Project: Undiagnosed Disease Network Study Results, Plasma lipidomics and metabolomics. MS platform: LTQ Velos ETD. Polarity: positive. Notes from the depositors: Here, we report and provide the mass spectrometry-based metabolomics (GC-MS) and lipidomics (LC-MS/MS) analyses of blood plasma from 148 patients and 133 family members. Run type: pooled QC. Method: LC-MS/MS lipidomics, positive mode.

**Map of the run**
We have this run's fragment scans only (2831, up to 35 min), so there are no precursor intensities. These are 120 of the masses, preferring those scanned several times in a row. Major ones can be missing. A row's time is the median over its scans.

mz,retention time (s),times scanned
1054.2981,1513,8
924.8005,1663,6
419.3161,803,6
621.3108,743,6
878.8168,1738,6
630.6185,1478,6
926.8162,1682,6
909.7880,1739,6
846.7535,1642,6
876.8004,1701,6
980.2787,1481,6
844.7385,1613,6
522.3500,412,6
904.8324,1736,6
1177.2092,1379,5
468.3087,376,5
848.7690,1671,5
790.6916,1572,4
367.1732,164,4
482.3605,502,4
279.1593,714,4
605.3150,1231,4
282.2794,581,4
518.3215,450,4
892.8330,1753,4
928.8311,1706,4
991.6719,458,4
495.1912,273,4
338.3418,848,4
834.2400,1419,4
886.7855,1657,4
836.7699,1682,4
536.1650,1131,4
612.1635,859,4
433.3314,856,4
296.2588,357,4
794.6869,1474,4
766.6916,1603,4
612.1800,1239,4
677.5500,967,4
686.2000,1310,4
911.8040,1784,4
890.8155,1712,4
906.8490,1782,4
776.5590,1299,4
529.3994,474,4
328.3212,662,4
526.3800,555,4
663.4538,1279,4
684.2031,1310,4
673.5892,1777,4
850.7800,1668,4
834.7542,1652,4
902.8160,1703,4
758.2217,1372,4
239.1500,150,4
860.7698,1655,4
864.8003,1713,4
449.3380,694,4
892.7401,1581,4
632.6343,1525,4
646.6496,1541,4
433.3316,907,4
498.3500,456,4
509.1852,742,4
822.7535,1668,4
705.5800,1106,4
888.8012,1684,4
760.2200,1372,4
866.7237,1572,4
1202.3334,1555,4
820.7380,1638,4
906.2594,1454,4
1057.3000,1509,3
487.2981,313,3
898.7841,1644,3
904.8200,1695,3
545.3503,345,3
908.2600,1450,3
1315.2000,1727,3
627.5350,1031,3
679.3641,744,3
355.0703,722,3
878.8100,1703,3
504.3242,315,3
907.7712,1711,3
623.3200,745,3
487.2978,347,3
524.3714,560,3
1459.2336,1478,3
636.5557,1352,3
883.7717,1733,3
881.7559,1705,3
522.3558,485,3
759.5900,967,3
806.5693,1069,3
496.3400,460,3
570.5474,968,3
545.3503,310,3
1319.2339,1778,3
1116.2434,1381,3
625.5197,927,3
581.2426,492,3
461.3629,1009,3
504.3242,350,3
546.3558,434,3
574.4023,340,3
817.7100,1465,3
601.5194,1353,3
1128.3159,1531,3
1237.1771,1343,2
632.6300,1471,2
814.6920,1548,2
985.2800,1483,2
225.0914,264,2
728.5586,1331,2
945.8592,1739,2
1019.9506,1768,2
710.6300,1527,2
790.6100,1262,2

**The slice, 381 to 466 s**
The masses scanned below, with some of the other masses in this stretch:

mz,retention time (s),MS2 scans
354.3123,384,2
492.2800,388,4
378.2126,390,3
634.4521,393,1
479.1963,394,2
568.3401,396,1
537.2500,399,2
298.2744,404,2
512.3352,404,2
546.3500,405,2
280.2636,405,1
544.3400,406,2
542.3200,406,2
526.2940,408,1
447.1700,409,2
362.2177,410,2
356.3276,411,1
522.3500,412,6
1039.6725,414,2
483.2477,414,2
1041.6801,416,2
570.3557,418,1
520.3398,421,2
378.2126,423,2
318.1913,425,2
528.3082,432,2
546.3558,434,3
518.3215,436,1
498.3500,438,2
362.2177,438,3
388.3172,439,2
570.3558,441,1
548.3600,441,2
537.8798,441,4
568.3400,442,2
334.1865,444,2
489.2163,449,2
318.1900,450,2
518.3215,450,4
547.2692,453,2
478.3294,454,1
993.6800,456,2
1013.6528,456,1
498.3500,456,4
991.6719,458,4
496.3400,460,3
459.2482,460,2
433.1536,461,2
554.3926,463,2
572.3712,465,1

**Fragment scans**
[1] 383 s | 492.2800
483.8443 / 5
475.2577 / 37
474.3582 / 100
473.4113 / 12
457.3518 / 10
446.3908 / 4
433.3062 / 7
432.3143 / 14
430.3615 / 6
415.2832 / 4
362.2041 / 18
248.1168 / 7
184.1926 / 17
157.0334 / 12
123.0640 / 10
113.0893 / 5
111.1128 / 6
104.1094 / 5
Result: Composition C23H42NO10+; not identified further. This scan alone may not settle the call.

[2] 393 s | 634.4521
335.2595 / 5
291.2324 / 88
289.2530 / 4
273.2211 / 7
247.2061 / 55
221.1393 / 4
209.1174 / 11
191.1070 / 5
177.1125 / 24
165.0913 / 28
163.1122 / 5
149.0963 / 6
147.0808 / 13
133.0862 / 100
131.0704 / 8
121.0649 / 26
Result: Tentatively Nonoxynol-9, CCCCCCCCCc1ccc(OCCOCCOCCOCCOCCOCCOCCOCCOCCO)cc1 (C33H60O10, [M+NH4]+). (p = 0.52).
Chance of each structure for C33H60O10 [M+NH4]+:
52% Nonoxynol-9, CCCCCCCCCc1ccc(OCCOCCOCCOCCOCCOCCOCCOCCOCCO)cc1
7% CCC(C)CCC(CC)c1ccc(OCCOCCOCCOCCOCCOCCOCCOCCOCCO)cc1
6% CCC(C)CC(C)(CC)c1ccc(OCCOCCOCCOCCOCCOCCOCCOCCOCCO)cc1
5% CCCCCCC(C)(C)c1ccc(OCCOCCOCCOCCOCCOCCOCCOCCOCCO)cc1
30% none of these

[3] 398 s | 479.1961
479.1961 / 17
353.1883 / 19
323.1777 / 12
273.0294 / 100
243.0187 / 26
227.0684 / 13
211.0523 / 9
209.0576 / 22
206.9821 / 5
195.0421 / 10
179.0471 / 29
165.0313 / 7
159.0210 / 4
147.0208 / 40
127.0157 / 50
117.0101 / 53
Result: Ion C21H37O8P2+, likely [M+H]+ of C21H36O8P2; structure open. (p = 0.81).
Chance of each structure for C21H36O8P2 [M+H]+:
13% COP(=O)(OC)OCC1(CO)COP(Oc2ccc(C(C)(C)C)cc2C(C)(C)C)OC1 (in silico)
87% none of these

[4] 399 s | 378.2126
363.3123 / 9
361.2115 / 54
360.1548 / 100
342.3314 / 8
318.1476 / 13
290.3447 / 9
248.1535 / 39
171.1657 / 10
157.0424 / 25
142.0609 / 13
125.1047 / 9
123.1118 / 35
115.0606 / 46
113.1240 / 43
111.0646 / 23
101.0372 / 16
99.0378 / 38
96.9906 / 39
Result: Low-mass fragments fit 142.0609 C5H8N3O2+.

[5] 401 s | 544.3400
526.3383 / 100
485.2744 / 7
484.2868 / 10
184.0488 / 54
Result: Composition C28H51NO7P+; not identified further. This scan alone may not settle the call. Much of the strong signal is not assigned to this ion.

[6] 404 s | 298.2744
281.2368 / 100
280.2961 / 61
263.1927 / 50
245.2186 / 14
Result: Composition C18H36NO2+; not identified further. This scan alone may not settle the call. Much of the strong signal is not assigned to this ion.

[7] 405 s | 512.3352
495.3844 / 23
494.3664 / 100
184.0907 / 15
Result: Best ion formula, uncertain: C24H51NO8P+. This scan alone may not settle the call. Much of the strong signal is not assigned to this ion.

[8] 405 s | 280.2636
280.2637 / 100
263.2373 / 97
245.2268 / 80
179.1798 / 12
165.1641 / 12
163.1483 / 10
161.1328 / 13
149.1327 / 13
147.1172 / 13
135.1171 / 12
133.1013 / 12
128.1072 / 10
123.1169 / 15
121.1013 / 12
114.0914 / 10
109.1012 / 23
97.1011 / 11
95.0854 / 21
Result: Composition C18H34NO+; not identified further. (p = 0.98)

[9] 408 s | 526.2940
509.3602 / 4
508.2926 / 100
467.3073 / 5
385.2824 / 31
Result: Best ion formula, uncertain: C30H36N7O2+. This scan alone may not settle the call.

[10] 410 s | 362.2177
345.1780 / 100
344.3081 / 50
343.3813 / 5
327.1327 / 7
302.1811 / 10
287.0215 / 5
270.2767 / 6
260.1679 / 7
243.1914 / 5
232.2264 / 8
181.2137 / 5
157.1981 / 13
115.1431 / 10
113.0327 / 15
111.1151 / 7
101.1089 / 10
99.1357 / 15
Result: Composition C17H32NO7+; not identified further. This scan alone may not settle the call.

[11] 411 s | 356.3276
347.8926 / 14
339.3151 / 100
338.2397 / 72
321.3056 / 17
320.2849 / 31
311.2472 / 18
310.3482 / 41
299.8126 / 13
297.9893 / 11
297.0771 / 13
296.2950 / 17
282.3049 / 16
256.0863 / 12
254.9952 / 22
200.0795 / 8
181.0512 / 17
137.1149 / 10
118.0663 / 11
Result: No annotation.

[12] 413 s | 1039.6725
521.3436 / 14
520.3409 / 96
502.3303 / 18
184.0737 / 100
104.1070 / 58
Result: Best ion formula, uncertain: C52H101N2O14P2+. (p = 0.84)

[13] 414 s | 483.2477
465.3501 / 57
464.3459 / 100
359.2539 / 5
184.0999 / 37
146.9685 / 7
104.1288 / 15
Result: Best ion formula, uncertain: C23H41NaO7P+. Another ion of the same compound would help confirm this.

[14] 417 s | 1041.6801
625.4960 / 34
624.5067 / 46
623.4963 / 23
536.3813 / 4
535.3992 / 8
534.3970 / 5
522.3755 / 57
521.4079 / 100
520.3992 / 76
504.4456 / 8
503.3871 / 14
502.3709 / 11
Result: Best ion formula, uncertain: C52H101N2O14P2+. The selected precursor is its M+2 isotope peak.

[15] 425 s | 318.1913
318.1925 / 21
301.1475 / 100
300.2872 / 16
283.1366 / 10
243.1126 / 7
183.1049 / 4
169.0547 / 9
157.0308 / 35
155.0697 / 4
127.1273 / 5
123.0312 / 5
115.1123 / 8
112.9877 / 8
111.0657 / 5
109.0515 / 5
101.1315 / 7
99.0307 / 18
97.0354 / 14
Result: Composition C15H28NO6+; not identified further. This scan alone may not settle the call. Much of the strong signal is not assigned to this ion.

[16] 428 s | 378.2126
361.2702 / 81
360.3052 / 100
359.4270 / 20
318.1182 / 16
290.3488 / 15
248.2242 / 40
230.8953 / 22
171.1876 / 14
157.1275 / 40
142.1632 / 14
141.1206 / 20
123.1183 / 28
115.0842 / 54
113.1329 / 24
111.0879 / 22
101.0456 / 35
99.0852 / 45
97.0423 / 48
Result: Low-mass fragments fit 113.1329 C8H17+.

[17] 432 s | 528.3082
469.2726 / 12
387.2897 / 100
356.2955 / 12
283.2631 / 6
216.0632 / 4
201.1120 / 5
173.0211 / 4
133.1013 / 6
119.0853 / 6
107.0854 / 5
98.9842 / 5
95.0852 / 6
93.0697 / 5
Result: Level 3: LPE 22:5 | C27H46NO7P | [M+H]+.

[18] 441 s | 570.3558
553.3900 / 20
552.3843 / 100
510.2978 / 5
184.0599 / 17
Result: Best ion formula, uncertain: C30H53NO7P+. This scan alone may not settle the call. Much of the strong signal is not assigned to this ion.

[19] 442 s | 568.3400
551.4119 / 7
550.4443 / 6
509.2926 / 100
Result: Ranked ion formulas (unconfirmed): C30H51NO7P+, score 0.10.

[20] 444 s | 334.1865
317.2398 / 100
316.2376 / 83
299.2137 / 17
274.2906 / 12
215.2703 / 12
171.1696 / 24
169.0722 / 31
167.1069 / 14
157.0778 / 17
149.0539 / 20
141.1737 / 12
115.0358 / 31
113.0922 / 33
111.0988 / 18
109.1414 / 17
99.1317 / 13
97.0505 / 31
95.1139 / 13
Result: Best ion formula, uncertain: C15H28NO7+. This scan alone may not settle the call.

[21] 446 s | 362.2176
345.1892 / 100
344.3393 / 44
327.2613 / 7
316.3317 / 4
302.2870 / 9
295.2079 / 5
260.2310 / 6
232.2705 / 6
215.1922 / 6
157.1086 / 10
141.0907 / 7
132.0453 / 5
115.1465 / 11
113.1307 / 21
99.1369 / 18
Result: Composition C17H32NO7+; not identified further. This scan alone may not settle the call.

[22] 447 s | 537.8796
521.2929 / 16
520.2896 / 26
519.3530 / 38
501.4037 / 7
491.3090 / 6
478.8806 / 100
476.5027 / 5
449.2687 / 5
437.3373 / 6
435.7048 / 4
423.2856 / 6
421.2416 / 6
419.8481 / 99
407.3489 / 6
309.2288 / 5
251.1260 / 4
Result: Reads as inorganic or metal-containing ion. This scan alone may not settle the call. (p = 0.78)

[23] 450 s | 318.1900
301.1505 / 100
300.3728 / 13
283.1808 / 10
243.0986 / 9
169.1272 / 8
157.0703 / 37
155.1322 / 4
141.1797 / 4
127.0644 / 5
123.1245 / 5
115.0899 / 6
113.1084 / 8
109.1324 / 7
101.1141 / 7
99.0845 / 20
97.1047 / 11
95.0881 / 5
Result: Composition C15H28NO6+; not identified further. This scan alone may not settle the call.

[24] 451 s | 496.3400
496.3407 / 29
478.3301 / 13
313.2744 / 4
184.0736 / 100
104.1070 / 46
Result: Fragments are those of a lysophosphatidylcholine. Mass fits LPC 16:0, C24H50NO7P, as [M+H]+.

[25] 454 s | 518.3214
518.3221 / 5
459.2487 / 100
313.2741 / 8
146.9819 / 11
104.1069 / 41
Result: Neutral losses: C3H9N to 459.2487. Likely the lipid LPC 16:0 (C24H50NO7P, [M+Na]+). (p = 0.73)

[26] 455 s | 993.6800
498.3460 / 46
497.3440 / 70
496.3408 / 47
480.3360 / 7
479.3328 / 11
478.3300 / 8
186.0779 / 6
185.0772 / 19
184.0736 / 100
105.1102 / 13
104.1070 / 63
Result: Best ion formula, uncertain: C48H101N2O14P2+. The selected precursor is its M+2 isotope peak. (p = 0.79)

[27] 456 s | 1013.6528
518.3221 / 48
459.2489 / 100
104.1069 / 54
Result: Elutes with scan 24, and together they fit one molecule, C24H50NO7P, as [M+H]+ there and [2M+Na]+ here. That would make the ion C48H100N2NaO14P2+.

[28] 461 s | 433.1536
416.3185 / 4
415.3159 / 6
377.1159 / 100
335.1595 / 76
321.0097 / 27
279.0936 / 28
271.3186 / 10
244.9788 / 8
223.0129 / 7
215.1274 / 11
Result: Ranked ion formulas (unconfirmed): C20H25N4O5S+, score 0.35.

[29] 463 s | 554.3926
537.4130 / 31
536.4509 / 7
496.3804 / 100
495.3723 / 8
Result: Best ion formula, uncertain: C26H57N3O7P+. This scan alone may not settle the call.

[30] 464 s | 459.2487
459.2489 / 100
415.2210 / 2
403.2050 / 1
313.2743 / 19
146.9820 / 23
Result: Tentatively C=COP(=O)(O)OCC(O)COC(=O)CCCCCCCCCCCCCCC or a related isomer (C21H41O7P, [M+Na]+). (p = 0.51). Likely class: Glycerophospholipids.
Chance of each structure for C21H41O7P [M+Na]+:
25% C=COP(=O)(O)OCC(O)COC(=O)CCCCCCCCCCCCCCC
10% CCCCCCCCCCCCCCCC(=O)OCC(O)COP1(=O)OCCO1 (in silico)
65% none of these

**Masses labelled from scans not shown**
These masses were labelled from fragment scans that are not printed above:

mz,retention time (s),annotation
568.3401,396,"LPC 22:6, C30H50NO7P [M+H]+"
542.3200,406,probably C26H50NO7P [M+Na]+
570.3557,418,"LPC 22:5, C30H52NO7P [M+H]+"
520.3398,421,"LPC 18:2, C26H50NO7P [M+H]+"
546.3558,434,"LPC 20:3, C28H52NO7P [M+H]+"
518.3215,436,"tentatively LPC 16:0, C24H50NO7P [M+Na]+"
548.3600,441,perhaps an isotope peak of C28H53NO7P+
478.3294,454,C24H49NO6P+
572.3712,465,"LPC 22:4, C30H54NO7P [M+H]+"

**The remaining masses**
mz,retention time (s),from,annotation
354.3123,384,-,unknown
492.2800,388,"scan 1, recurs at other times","probably C23H42NO10+ (perhaps background, or a peak's tail)"
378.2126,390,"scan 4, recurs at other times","unknown (perhaps background, or a peak's tail)"
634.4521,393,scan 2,"tentatively Nonoxynol-9, C33H60O10 [M+NH4]+, usually a lab contaminant"
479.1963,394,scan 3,probably C21H36O8P2 [M+H]+
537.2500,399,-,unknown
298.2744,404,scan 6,probably C18H36NO2+ (the spectrum may be mixed)
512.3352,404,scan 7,tentatively C24H51NO8P+ (the spectrum may be mixed)
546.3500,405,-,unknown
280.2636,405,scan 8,C18H34NO+
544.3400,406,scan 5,probably C28H51NO7P+ (the spectrum may be mixed)
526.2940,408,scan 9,tentatively C30H36N7O2+
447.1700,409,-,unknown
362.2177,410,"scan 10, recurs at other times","probably C17H32NO7+ (perhaps background, or a peak's tail)"
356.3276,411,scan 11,unknown
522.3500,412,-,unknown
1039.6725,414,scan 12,tentatively C52H101N2O14P2+
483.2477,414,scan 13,tentatively C23H41NaO7P+
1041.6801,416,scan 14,perhaps an isotope peak of C52H101N2O14P2+
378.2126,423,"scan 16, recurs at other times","unknown (perhaps background, or a peak's tail)"
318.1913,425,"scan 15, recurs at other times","probably C15H28NO6+ (the spectrum may be mixed) (perhaps background, or a peak's tail)"
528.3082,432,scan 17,"LPE 22:5, C27H46NO7P [M+H]+"
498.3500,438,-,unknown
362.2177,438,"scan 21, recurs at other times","probably C17H32NO7+ (perhaps background, or a peak's tail)"
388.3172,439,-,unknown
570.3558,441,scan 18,tentatively C30H53NO7P+ (the spectrum may be mixed)
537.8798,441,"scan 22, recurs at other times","probably an inorganic or metal-containing ion (perhaps background, or a peak's tail)"
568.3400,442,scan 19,unknown
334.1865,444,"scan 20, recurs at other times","tentatively C15H28NO7+ (perhaps background, or a peak's tail)"
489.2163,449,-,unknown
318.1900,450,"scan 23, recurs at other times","probably C15H28NO6+ (perhaps background, or a peak's tail)"
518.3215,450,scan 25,"likely LPC 16:0, C24H50NO7P [M+Na]+"
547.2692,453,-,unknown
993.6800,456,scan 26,perhaps an isotope peak of C48H101N2O14P2+
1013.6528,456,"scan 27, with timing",probably [2M+Na]+ of the molecule that gives 496.3400 (LPC 16:0)
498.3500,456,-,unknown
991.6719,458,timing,probably [2M+H]+ of the molecule that gives 496.3400 (LPC 16:0)
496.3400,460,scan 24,"LPC 16:0, C24H50NO7P [M+H]+"
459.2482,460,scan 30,"tentatively C=COP(=O)(O)OCC(O)COC(=O)CCCCCCCCCCCCCCC or an isomer, C21H41O7P [M+Na]+"
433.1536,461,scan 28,unknown
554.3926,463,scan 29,tentatively C26H57N3O7P+

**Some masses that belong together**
- At 460 s, 3 masses probably come from one molecule, LPC 16:0 (C24H50NO7P): 496.3400 [M+H]+, 991.6719 [2M+H]+ and 1013.6528 [2M+Na]+.